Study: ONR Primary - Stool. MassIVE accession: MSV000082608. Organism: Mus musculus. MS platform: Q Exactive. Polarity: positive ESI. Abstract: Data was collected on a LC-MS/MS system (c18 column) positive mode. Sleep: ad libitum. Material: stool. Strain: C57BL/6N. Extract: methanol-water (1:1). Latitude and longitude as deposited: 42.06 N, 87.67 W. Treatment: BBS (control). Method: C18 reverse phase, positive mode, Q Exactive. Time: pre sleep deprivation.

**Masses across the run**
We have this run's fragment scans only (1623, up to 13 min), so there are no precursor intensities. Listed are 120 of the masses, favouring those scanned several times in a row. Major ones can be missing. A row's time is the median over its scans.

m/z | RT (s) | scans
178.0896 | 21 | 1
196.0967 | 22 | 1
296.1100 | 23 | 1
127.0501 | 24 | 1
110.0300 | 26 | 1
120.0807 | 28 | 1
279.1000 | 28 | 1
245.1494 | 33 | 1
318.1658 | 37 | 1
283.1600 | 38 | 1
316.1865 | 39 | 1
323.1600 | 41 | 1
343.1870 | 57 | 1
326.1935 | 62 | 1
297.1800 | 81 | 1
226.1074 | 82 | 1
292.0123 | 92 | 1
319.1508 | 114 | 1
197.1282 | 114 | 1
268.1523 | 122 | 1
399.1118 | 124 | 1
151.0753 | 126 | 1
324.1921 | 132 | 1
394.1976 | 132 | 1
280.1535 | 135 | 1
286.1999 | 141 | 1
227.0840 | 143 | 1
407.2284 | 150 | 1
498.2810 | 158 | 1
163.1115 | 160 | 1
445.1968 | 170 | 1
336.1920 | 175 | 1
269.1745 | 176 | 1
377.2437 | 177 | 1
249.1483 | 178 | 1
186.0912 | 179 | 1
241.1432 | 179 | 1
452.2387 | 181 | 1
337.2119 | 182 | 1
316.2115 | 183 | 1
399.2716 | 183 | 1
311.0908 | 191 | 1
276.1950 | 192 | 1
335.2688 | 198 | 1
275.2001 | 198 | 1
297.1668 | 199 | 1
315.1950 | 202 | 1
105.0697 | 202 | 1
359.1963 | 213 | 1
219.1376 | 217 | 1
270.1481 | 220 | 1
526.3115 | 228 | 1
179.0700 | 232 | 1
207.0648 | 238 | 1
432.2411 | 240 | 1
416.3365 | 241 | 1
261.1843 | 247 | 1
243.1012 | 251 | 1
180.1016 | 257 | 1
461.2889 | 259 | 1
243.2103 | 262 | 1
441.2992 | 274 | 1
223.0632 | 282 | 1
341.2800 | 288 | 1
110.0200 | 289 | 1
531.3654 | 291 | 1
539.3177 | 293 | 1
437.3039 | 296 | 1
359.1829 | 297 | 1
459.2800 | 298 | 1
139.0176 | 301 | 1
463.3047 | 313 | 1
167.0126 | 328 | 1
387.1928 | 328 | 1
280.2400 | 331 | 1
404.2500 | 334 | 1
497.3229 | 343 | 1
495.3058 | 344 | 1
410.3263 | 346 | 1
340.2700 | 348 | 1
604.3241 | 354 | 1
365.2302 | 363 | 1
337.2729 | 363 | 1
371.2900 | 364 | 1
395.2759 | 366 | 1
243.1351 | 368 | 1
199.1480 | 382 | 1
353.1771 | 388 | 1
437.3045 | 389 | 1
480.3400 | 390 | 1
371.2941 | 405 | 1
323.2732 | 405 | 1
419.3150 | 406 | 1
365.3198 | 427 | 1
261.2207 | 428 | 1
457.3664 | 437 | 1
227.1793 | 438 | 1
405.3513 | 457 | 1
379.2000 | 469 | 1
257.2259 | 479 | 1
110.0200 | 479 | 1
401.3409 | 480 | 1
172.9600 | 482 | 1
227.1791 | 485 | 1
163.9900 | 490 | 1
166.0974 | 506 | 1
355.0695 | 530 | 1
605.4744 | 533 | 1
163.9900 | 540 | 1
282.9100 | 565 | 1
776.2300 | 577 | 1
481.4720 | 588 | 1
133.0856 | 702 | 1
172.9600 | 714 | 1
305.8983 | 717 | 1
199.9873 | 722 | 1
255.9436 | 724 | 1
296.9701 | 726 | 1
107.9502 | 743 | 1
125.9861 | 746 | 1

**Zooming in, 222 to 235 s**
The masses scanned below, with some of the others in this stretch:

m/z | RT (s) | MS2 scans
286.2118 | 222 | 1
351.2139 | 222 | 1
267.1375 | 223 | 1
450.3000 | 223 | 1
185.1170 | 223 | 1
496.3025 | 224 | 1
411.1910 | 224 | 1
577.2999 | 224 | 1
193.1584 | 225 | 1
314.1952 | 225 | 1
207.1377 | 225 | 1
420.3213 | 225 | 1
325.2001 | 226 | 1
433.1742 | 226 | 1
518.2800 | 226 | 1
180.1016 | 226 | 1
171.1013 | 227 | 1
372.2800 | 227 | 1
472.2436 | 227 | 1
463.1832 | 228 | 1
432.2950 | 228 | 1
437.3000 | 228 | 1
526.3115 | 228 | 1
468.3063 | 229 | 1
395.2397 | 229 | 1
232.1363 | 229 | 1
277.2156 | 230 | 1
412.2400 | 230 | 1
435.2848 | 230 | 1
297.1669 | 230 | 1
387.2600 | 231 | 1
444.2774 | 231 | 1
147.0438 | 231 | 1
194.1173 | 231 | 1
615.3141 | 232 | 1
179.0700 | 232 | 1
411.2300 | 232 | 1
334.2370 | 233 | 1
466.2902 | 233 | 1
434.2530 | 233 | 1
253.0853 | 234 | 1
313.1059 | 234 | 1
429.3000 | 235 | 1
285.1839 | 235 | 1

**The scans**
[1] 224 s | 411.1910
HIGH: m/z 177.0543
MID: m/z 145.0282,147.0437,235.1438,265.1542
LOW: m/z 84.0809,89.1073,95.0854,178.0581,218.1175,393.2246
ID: [M+H]+ of C23H26N2O5, probably COc1cc(C=CC(=O)NCCCCNC(=O)C=Cc2ccc(O)cc2)ccc1O. Class: Cinnamic acids and derivatives.
Peaks:
- 95.0854 = C7H11+
- 145.0282 = C9H5O2+
- 147.0437 = C9H7O2+ coumaroyl acylium
- 177.0543 = C10H9O3+ feruloyl acylium
- 218.1175 = C13H16NO2+ (*CCCCNC(=O)C=Cc1ccc(O)cc1)
- 235.1438 = C13H19N2O2+ (*NCCCCNC(=O)C=Cc1ccc(O)cc1)
- 265.1542 = C14H21N2O3+
Candidates for C23H26N2O5 [M+H]+, with the chance of each:
- 71% COc1cc(C=CC(=O)NCCCCNC(=O)C=Cc2ccc(O)cc2)ccc1O
- 4% Coumaroyl feruloylputrescine, COc1cc(C=CC(=O)N(CCCCN)C(=O)C=Cc2ccc(O)cc2)ccc1O
- 25% not listed

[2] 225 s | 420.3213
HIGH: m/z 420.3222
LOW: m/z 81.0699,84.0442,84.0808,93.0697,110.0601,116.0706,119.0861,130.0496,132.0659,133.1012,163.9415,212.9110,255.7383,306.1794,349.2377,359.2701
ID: Tentative composition C24H42N3O3+. A better scan would help confirm this.
Peaks:
- 81.0699 = C6H9+
- 84.0442 = C4H6NO+
- 84.0808 = C5H10N+
- 93.0697 = C7H9+
- 110.0601 = C6H8NO+
- 116.0706 = C5H10NO2+
- 119.0861 = C9H11+
- 130.0496 = C5H8NO3+
- 132.0659 = C5H10NO3+
- 133.1012 = C10H13+
- 359.2701 = C22H35N2O2+ (loss of C2H7NO)
- 420.3222 = C24H42N3O3+ (precursor)

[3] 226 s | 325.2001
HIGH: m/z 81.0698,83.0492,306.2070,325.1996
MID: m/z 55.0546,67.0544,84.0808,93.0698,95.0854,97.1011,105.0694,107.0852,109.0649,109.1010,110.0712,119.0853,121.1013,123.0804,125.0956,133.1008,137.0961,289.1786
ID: Mass differences fit 2 H2O to 289.1786. Low-mass fragments fit 137.0961 C9H13O+, 133.1008 C10H13+, 123.0804 C8H11O+, 121.1013 C9H13+, 119.0853 C9H11+, 110.0712 C5H8N3+, 109.1010 C8H13+, 109.0649 C7H9O+, 107.0852 C8H11+, 105.0694 C8H9+, 97.1011 C7H13+, 95.0854 C7H11+, 93.0698 C7H9+, 84.0808 C5H10N+, 83.0492 C5H7O+, 81.0698 C6H9+, 67.0544 C5H7+, 55.0546 C4H7+.

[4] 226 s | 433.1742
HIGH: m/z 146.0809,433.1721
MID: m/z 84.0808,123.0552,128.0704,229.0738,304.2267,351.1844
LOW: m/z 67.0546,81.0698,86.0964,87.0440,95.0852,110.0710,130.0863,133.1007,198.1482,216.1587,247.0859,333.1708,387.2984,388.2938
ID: Comes out with scan 1, and together they fit one molecule, C23H26N2O5, as [M+H]+ there and [M+Na]+ here. Tentatively COc1cc(C=CC(=O)NCCCCNC(=O)C=Cc2ccc(O)cc2)ccc1O (C23H26N2O5, [M+Na]+). Class: Cinnamic acids and derivatives. This ion alone may not settle the call.
Peaks:
- 67.0546 = C5H7+
- 81.0698 = C6H9+
- 84.0808 = C5H10N+
- 86.0964 = C5H12N+
- 87.0440 = C4H7O2+
- 95.0852 = C7H11+
- 123.0552 = C6H7N2O+
- 128.0704 = C6H10NO2+
- 130.0863 = C6H12NO2+
- 133.1007 = C10H13+
- 146.0809 = C6H12NO3+
- 198.1482 = C11H20NO2+
- 229.0738 = C14H10N2Na+
- 247.0859 = C16H11N2O+
- 333.1708 = C19H25O5+
- 433.1721 = C23H26N2NaO5+ (precursor)

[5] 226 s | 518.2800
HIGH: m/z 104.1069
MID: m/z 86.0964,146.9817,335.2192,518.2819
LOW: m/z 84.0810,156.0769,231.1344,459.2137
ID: Low-mass fragments fit 104.1069 C5H14NO+, 86.0964 C5H12N+.

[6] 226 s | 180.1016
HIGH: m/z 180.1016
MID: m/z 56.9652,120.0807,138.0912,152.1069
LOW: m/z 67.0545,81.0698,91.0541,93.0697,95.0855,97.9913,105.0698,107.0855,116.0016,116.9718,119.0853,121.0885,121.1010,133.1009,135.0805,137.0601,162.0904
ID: The ion is C10H14NO2+. A better scan would help confirm this.
Peaks:
- 67.0545 = C5H7+
- 81.0698 = C6H9+ (loss of C4H5NO2)
- 91.0541 = C7H7+ (loss of C3H7NO2)
- 93.0697 = C7H9+ (loss of C3H5NO2)
- 95.0855 = C7H11+ (loss of C3H3NO2)
- 105.0698 = C8H9+ (loss of C2H5NO2)
- 107.0855 = C8H11+ (loss of C2H3NO2)
- 119.0853 = C9H11+ (loss of CH3NO2)
- 120.0807 = C8H10N+ (loss of C2H4O2)
- 121.0885 = C8H11N+•
- 121.1010 = C9H13+ (loss of CHNO2)
- 135.0805 = C9H11O+ (loss of CH3NO)
- 137.0601 = C8H9O2+ (loss of C2H5N)
- 138.0912 = C8H12NO+ (loss of C2H2O)
- 152.1069 = C9H14NO+ (loss of CO)
- 162.0904 = C10H12NO+ (loss of H2O)
- 180.1016 = C10H14NO2+ (precursor)

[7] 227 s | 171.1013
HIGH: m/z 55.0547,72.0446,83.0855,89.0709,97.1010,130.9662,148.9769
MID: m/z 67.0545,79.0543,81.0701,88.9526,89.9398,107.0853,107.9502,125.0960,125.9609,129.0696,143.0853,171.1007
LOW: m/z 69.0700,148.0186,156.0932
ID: The ion is C9H15O3+. This ion alone may not settle the call.

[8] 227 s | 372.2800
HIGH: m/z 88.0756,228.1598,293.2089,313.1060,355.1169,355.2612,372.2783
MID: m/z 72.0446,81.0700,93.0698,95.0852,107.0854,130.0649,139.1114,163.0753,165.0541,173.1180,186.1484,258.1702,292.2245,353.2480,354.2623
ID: Low-mass fragments fit 139.1114 C9H15O+, 130.0649 C9H8N+, 107.0854 C8H11+, 95.0852 C7H11+, 93.0698 C7H9+, 88.0756 C4H10NO+, 81.0700 C6H9+, 72.0446 C3H6NO+.

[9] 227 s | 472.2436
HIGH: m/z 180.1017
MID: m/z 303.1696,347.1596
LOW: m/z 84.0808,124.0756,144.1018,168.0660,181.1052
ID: Tentative composition C25H34N3O6+. This ion alone may not settle the call.
Peaks:
- 168.0660 = C8H10NO3+
- 180.1017 = C10H14NO2+
- 303.1696 = C17H23N2O3+
- 347.1596 = C18H23N2O5+

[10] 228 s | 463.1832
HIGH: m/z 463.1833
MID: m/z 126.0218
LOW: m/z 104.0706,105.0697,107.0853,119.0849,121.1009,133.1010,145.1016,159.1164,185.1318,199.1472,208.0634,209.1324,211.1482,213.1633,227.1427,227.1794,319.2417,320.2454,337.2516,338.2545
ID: [M+Na]+ of C24H28N2O6, probably Diferuloyl putrescine, COc1cc(C=CC(=O)NCCCCNC(=O)C=Cc2ccc(O)c(OC)c2)ccc1O. Class: Cinnamic acids and derivatives. This ion alone may not settle the call.
Peaks:
- 104.0706 = C4H10NO2+
- 105.0697 = C8H9+
- 107.0853 = C8H11+
- 119.0849 = C9H11+
- 121.1009 = C9H13+
- 133.1010 = C10H13+
- 145.1016 = C11H13+
- 159.1164 = C12H15+
- 185.1318 = C14H17+
- 199.1472 = C15H19+
- 208.0634 = C13H8N2O+•
- 209.1324 = C16H17+
- 211.1482 = C16H19+
- 213.1633 = C16H21+
- 227.1427 = C16H19O+
- 227.1794 = C17H23+
- 463.1833 = C24H28N2NaO6+ (precursor)

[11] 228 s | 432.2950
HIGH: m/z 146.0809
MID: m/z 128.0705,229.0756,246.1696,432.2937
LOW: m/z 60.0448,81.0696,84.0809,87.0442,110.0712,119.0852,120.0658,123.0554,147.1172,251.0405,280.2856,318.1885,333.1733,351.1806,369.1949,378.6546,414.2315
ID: Tentative composition C22H42NO7+. A better scan would help confirm this.
Peaks:
- 60.0448 = C2H6NO+
- 84.0809 = C5H10N+
- 87.0442 = C4H7O2+
- 120.0658 = C4H10NO3+
- 128.0705 = C6H10NO2+
- 146.0809 = C6H12NO3+
- 246.1696 = C12H24NO4+
- 432.2937 = C22H42NO7+ (precursor)

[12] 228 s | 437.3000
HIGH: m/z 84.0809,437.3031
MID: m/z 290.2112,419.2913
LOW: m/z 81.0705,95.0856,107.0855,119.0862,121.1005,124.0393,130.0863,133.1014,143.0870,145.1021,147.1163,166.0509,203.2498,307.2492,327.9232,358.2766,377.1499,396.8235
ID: Tentative composition C24H41N2O5+.
Peaks:
- 81.0705 = C6H9+
- 84.0809 = C5H10N+
- 95.0856 = C7H11+
- 107.0855 = C8H11+
- 119.0862 = C9H11+
- 121.1005 = C9H13+
- 124.0393 = C6H6NO2+
- 130.0863 = C6H12NO2+
- 133.1014 = C10H13+
- 147.1163 = C11H15+
- 290.2112 = C18H28NO2+
- 419.2913 = C24H39N2O4+ (loss of H2O)
- 437.3031 = C24H41N2O5+ (precursor)

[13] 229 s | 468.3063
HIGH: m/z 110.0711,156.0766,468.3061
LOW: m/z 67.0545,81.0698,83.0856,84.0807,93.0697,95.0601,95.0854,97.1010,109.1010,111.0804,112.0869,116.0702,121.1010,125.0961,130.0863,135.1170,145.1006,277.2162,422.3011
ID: C24H42N3O6+; most likely C24H41N3O6 as [M+H]+. No structure assigned. Class: Carboxylic acids and derivatives.
Peaks:
- 81.0698 = C6H9+
- 84.0807 = C5H10N+
- 95.0601 = C5H7N2+
- 97.1010 = C7H13+
- 109.1010 = C8H13+
- 110.0711 = C5H8N3+
- 111.0804 = C7H11O+
- 116.0702 = C5H10NO2+
- 121.1010 = C9H13+
- 156.0766 = C6H10N3O2+
- 277.2162 = C18H29O2+
- 422.3011 = C23H40N3O4+ (loss of CH2O2)
- 468.3061 = C24H42N3O6+ (precursor)

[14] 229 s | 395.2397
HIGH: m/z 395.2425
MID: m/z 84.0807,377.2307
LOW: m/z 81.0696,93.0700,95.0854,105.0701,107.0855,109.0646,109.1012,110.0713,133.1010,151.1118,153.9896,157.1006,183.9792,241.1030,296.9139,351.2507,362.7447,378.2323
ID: Mass differences fit CO2 to 351.2507. Low-mass fragments fit 157.1006 C12H13+, 151.1118 C10H15O+, 133.1010 C10H13+, 110.0713 C5H8N3+, 109.1012 C8H13+, 109.0646 C7H9O+, 107.0855 C8H11+, 105.0701 C8H9+, 95.0854 C7H11+, 93.0700 C7H9+, 84.0807 C5H10N+, 81.0696 C6H9+. Candidate ion formulas, none certain: C18H31N6O4+ 0.41.

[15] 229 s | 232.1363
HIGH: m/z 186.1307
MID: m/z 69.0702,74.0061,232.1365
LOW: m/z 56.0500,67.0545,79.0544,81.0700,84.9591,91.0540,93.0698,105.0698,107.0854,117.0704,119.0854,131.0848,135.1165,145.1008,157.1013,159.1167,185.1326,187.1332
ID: C11H22NO2S+; most likely C11H21NO2S as [M+H]+. No structure assigned. Class: Carboxylic acids and derivatives.
Peaks:
- 69.0702 = C5H9+
- 74.0061 = C2H4NS+
- 81.0700 = C6H9+
- 91.0540 = C7H7+
- 119.0854 = C9H11+
- 145.1008 = C11H13+
- 186.1307 = C10H20NS+ (loss of CH2O2)
- 232.1365 = C11H22NO2S+ (precursor)
Candidates for C11H21NO2S [M+H]+, with the chance of each:
- 35% 2-heptyl-1,3-thiazolidine-4-carboxylic acid, CCCCCCCC1NC(C(=O)O)CS1
- 3% 2-hexyl-1,3-thiazinane-4-carboxylic acid, CCCCCCC1NC(C(=O)O)CCS1
- 62% not listed

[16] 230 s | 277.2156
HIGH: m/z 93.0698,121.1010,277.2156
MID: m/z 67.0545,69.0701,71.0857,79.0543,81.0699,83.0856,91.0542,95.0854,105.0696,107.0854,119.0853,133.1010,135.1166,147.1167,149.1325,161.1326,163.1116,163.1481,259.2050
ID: The ion is C18H29O2+.
Peaks:
- 67.0545 = C5H7+
- 69.0701 = C5H9+
- 71.0857 = C5H11+
- 79.0543 = C6H7+
- 81.0699 = C6H9+
- 83.0856 = C6H11+
- 91.0542 = C7H7+
- 93.0698 = C7H9+
- 95.0854 = C7H11+
- 105.0696 = C8H9+
- 107.0854 = C8H11+
- 119.0853 = C9H11+
- 121.1010 = C9H13+
- 133.1010 = C10H13+
- 135.1166 = C10H15+
- 147.1167 = C11H15+
- 149.1325 = C11H17+
- 161.1326 = C12H17+
- 163.1116 = C11H15O+
- 163.1481 = C12H19+
- 259.2050 = C18H27O+ (loss of H2O)
- 277.2156 = C18H29O2+ (precursor)

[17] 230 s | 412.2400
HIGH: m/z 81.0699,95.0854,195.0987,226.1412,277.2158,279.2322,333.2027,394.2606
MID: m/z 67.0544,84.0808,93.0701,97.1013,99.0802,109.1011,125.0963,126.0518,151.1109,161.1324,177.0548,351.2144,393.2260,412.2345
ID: Low-mass fragments fit 161.1324 C12H17+, 125.0963 C8H13O+, 109.1011 C8H13+, 99.0802 C6H11O+, 97.1013 C7H13+, 95.0854 C7H11+, 93.0701 C7H9+, 84.0808 C5H10N+, 81.0699 C6H9+, 67.0544 C5H7+.

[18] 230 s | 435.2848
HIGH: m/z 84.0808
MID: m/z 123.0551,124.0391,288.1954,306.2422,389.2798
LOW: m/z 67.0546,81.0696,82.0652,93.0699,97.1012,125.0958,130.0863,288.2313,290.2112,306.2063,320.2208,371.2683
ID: The ion is C24H39N2O5+.
Peaks:
- 82.0652 = C5H8N+
- 84.0808 = C5H10N+
- 123.0551 = C6H7N2O+
- 124.0391 = C6H6NO2+
- 125.0958 = C8H13O+
- 130.0863 = C6H12NO2+
- 288.1954 = C18H26NO2+
- 288.2313 = C19H30NO+
- 290.2112 = C18H28NO2+
- 306.2063 = C18H28NO3+
- 306.2422 = C19H32NO2+
- 320.2208 = C19H30NO3+
- 371.2683 = C23H35N2O2+ (loss of CH2O2 + H2O)
- 389.2798 = C23H37N2O3+ (loss of CH2O2)

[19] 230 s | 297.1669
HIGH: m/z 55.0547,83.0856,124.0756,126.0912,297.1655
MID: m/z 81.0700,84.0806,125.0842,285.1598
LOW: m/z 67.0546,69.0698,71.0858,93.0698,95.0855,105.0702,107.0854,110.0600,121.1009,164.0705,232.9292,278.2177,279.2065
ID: Low-mass fragments fit 126.0912 C7H12NO+, 124.0756 C7H10NO+, 121.1009 C9H13+, 110.0600 C6H8NO+, 107.0854 C8H11+, 105.0702 C8H9+, 95.0855 C7H11+, 93.0698 C7H9+, 84.0806 C5H10N+, 83.0856 C6H11+, 81.0700 C6H9+, 71.0858 C5H11+, 69.0698 C5H9+, 67.0546 C5H7+, 55.0547 C4H7+.

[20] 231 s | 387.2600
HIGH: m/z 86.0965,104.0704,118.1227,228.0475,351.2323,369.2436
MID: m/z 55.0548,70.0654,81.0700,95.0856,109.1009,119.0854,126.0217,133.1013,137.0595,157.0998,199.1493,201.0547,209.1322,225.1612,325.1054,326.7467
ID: Low-mass fragments fit 133.1013 C10H13+, 119.0854 C9H11+, 118.1227 C6H16NO+, 109.1009 C8H13+, 104.0704 C4H10NO2+, 95.0856 C7H11+, 86.0965 C5H12N+, 81.0700 C6H9+, 70.0654 C4H8N+, 55.0548 C4H7+.

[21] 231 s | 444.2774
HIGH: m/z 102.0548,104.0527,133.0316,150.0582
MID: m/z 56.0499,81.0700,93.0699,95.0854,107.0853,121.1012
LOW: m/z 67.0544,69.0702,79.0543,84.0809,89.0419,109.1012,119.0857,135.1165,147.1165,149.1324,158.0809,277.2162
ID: Candidate ion formulas, none certain: C23H42NO5S+ 0.89. Under C23H42NO5S+: fragment formulas: 277.2162 C18H29O2+, 158.0809 C7H12NO3+, 150.0582 C5H12NO2S+, 149.1324 C11H17+, 135.1165 C10H15+, 133.0316 C5H9O2S+, 121.1012 C9H13+, 109.1012 C8H13+, 107.0853 C8H11+, 104.0527 C4H10NS+, 102.0548 C4H8NO2+, 95.0854 C7H11+, 93.0699 C7H9+, 89.0419 C4H9S+, 81.0700 C6H9+, 79.0543 C6H7+, 67.0544 C5H7+, 56.0499 C3H6N+.

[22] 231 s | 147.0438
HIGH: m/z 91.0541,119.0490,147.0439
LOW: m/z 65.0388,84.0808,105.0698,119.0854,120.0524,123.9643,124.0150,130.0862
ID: The ion is C9H7O2+.
Peaks:
- 91.0541 = C7H7+ (loss of C2O2)
- 119.0490 = C8H7O+ (loss of CO)
- 147.0439 = C9H7O2+ (precursor)

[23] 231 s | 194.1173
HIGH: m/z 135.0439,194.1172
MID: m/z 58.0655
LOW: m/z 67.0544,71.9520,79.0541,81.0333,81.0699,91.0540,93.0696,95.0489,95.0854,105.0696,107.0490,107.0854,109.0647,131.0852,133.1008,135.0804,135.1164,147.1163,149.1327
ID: The ion is C11H16NO2+.
Peaks:
- 58.0655 = C3H8N+
- 79.0541 = C6H7+
- 81.0333 = C5H5O+
- 81.0699 = C6H9+
- 93.0696 = C7H9+
- 95.0489 = C6H7O+ (loss of C5H9NO)
- 95.0854 = C7H11+ (loss of C4H5NO2)
- 105.0696 = C8H9+ (loss of C3H7NO2)
- 107.0490 = C7H7O+ (loss of C4H9NO)
- 133.1008 = C10H13+ (loss of CH3NO2)
- 135.0439 = C8H7O2+ (loss of C3H9N)
- 135.1164 = C10H15+ (loss of CHNO2)
- 194.1172 = C11H16NO2+ (precursor)

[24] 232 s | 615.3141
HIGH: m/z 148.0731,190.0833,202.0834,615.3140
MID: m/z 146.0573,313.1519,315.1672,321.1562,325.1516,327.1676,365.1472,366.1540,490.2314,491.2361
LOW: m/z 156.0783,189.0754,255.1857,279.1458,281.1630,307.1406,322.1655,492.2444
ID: Tentatively Urobilinogen, CCC1=C(C)C(Cc2[nH]c(Cc3[nH]c(CC4NC(=O)C(C)=C4CC)c(C)c3CCC(=O)O)c(CCC(=O)O)c2C)NC1=O (C33H44N4O6, [M+Na]+). Class: Tetrapyrroles and derivatives.
Peaks:
- 146.0573 = C7H9NNaO+
- 148.0731 = C7H11NNaO+
- 156.0783 = C9H11NNa+
- 190.0833 = C9H13NNaO2+
- 202.0834 = C10H13NNaO2+
- 281.1630 = C16H22N2NaO+
- 313.1519 = C16H22N2NaO3+
- 322.1655 = C17H24NO5+
- 327.1676 = C17H24N2NaO3+
- 365.1472 = C19H22N2NaO4+
- 492.2444 = C26H35N3NaO5+
- 615.3140 = C33H44N4NaO6+ (precursor)
Candidates for C33H44N4O6 [M+Na]+, with the chance of each:
- 64% Urobilinogen, CCC1=C(C)C(Cc2[nH]c(Cc3[nH]c(CC4NC(=O)C(C)=C4CC)c(C)c3CCC(=O)O)c(CCC(=O)O)c2C)NC1=O
- 4% CCC1=C(C)C(Cc2[nH]c(Cc3[nH]c(CC4NC(=O)C(CC)=C4C)c(C)c3CCC(=O)O)c(CCC(=O)O)c2C)NC1=O
- 32% not listed

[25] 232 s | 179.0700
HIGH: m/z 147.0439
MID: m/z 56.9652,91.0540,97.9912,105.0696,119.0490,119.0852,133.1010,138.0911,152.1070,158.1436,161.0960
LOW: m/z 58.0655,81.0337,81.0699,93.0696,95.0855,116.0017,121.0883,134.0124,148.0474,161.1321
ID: Tentatively Methyl 4-hydroxycinnamate, COC(=O)C=Cc1ccc(O)cc1 (C10H10O3, [M+H]+). Class: Cinnamic acids and derivatives. A better scan would help confirm this.
Peaks:
- 81.0337 = C5H5O+ (loss of C5H6O2)
- 81.0699 = C6H9+ (loss of C4H2O3)
- 91.0540 = C7H7+ (loss of C3H4O3)
- 93.0696 = C7H9+ (loss of C3H2O3)
- 95.0855 = C7H11+ (loss of C3O3)
- 105.0696 = C8H9+ (loss of C2H2O3)
- 119.0490 = C8H7O+ (loss of C2H4O2)
- 147.0439 = C9H7O2+ (loss of CH4O)
Candidates for C10H10O3 [M+H]+, with the chance of each:
- 67% Methyl 4-hydroxycinnamate, COC(=O)C=Cc1ccc(O)cc1
- 33% not listed

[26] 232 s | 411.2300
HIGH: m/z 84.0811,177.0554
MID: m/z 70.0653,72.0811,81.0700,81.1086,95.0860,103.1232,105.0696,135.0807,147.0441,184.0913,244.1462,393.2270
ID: Low-mass fragments fit 135.0807 C9H11O+, 105.0696 C8H9+, 103.1232 C5H15N2+, 95.0860 C7H11+, 84.0811 C5H10N+, 81.0700 C6H9+, 72.0811 C4H10N+, 70.0653 C4H8N+.

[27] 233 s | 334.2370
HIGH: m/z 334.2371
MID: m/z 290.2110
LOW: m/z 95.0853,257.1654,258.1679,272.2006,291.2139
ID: Tentative composition C20H32NO3+. A better scan would help confirm this.
Peaks:
- 95.0853 = C7H11+
- 272.2006 = C18H26NO+ (loss of C2H6O2)
- 290.2110 = C18H28NO2+ (loss of C2H4O)
- 334.2371 = C20H32NO3+ (precursor)

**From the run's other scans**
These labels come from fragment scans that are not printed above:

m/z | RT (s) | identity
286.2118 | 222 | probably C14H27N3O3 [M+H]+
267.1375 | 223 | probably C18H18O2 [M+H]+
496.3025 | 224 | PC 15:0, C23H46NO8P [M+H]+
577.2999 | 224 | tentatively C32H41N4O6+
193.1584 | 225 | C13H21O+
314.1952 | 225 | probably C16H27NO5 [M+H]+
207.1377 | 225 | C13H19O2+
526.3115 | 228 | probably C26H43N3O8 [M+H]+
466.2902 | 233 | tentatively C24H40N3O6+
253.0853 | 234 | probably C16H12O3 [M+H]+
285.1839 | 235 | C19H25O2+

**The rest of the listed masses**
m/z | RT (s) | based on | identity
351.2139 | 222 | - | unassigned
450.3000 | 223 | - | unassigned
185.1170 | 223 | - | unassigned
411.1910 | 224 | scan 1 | likely COc1cc(C=CC(=O)NCCCCNC(=O)C=Cc2ccc(O)cc2)ccc1O, C23H26N2O5 [M+H]+
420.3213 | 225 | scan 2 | tentatively C24H42N3O3+
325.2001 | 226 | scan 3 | unassigned
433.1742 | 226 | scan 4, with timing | probably [M+Na]+ of the molecule that gives 411.1910 (C23H26N2O5)
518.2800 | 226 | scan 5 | unassigned
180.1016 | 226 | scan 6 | probably C10H14NO2+
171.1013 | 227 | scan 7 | probably C9H15O3+
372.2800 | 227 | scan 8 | unassigned
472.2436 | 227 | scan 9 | tentatively C25H34N3O6+
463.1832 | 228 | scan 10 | likely Diferuloyl putrescine, C24H28N2O6 [M+Na]+
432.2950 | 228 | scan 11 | tentatively C22H42NO7+
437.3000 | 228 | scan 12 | tentatively C24H41N2O5+
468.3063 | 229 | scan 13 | probably C24H41N3O6 [M+H]+
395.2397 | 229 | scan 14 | unassigned
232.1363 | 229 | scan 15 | probably C11H21NO2S [M+H]+
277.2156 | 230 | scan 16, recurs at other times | C18H29O2+ (perhaps background, or a peak's tail)
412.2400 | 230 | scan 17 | unassigned
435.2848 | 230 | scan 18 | C24H39N2O5+
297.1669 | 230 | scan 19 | unassigned
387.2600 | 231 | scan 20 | unassigned
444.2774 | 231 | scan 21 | unassigned
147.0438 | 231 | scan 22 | C9H7O2+
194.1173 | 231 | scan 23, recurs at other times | C11H16NO2+ (perhaps background, or a peak's tail)
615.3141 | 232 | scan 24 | tentatively Urobilinogen, C33H44N4O6 [M+Na]+
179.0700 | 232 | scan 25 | tentatively Methyl 4-hydroxycinnamate, C10H10O3 [M+H]+
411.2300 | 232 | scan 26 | unassigned
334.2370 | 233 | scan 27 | tentatively C20H32NO3+
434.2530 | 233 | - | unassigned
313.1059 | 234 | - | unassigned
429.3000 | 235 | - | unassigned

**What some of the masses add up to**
- At 224 s, 2 masses probably come from one molecule, likely COc1cc(C=CC(=O)NCCCCNC(=O)C=Cc2ccc(O)cc2)ccc1O (C23H26N2O5): 411.1910 [M+H]+ and 433.1742 [M+Na]+.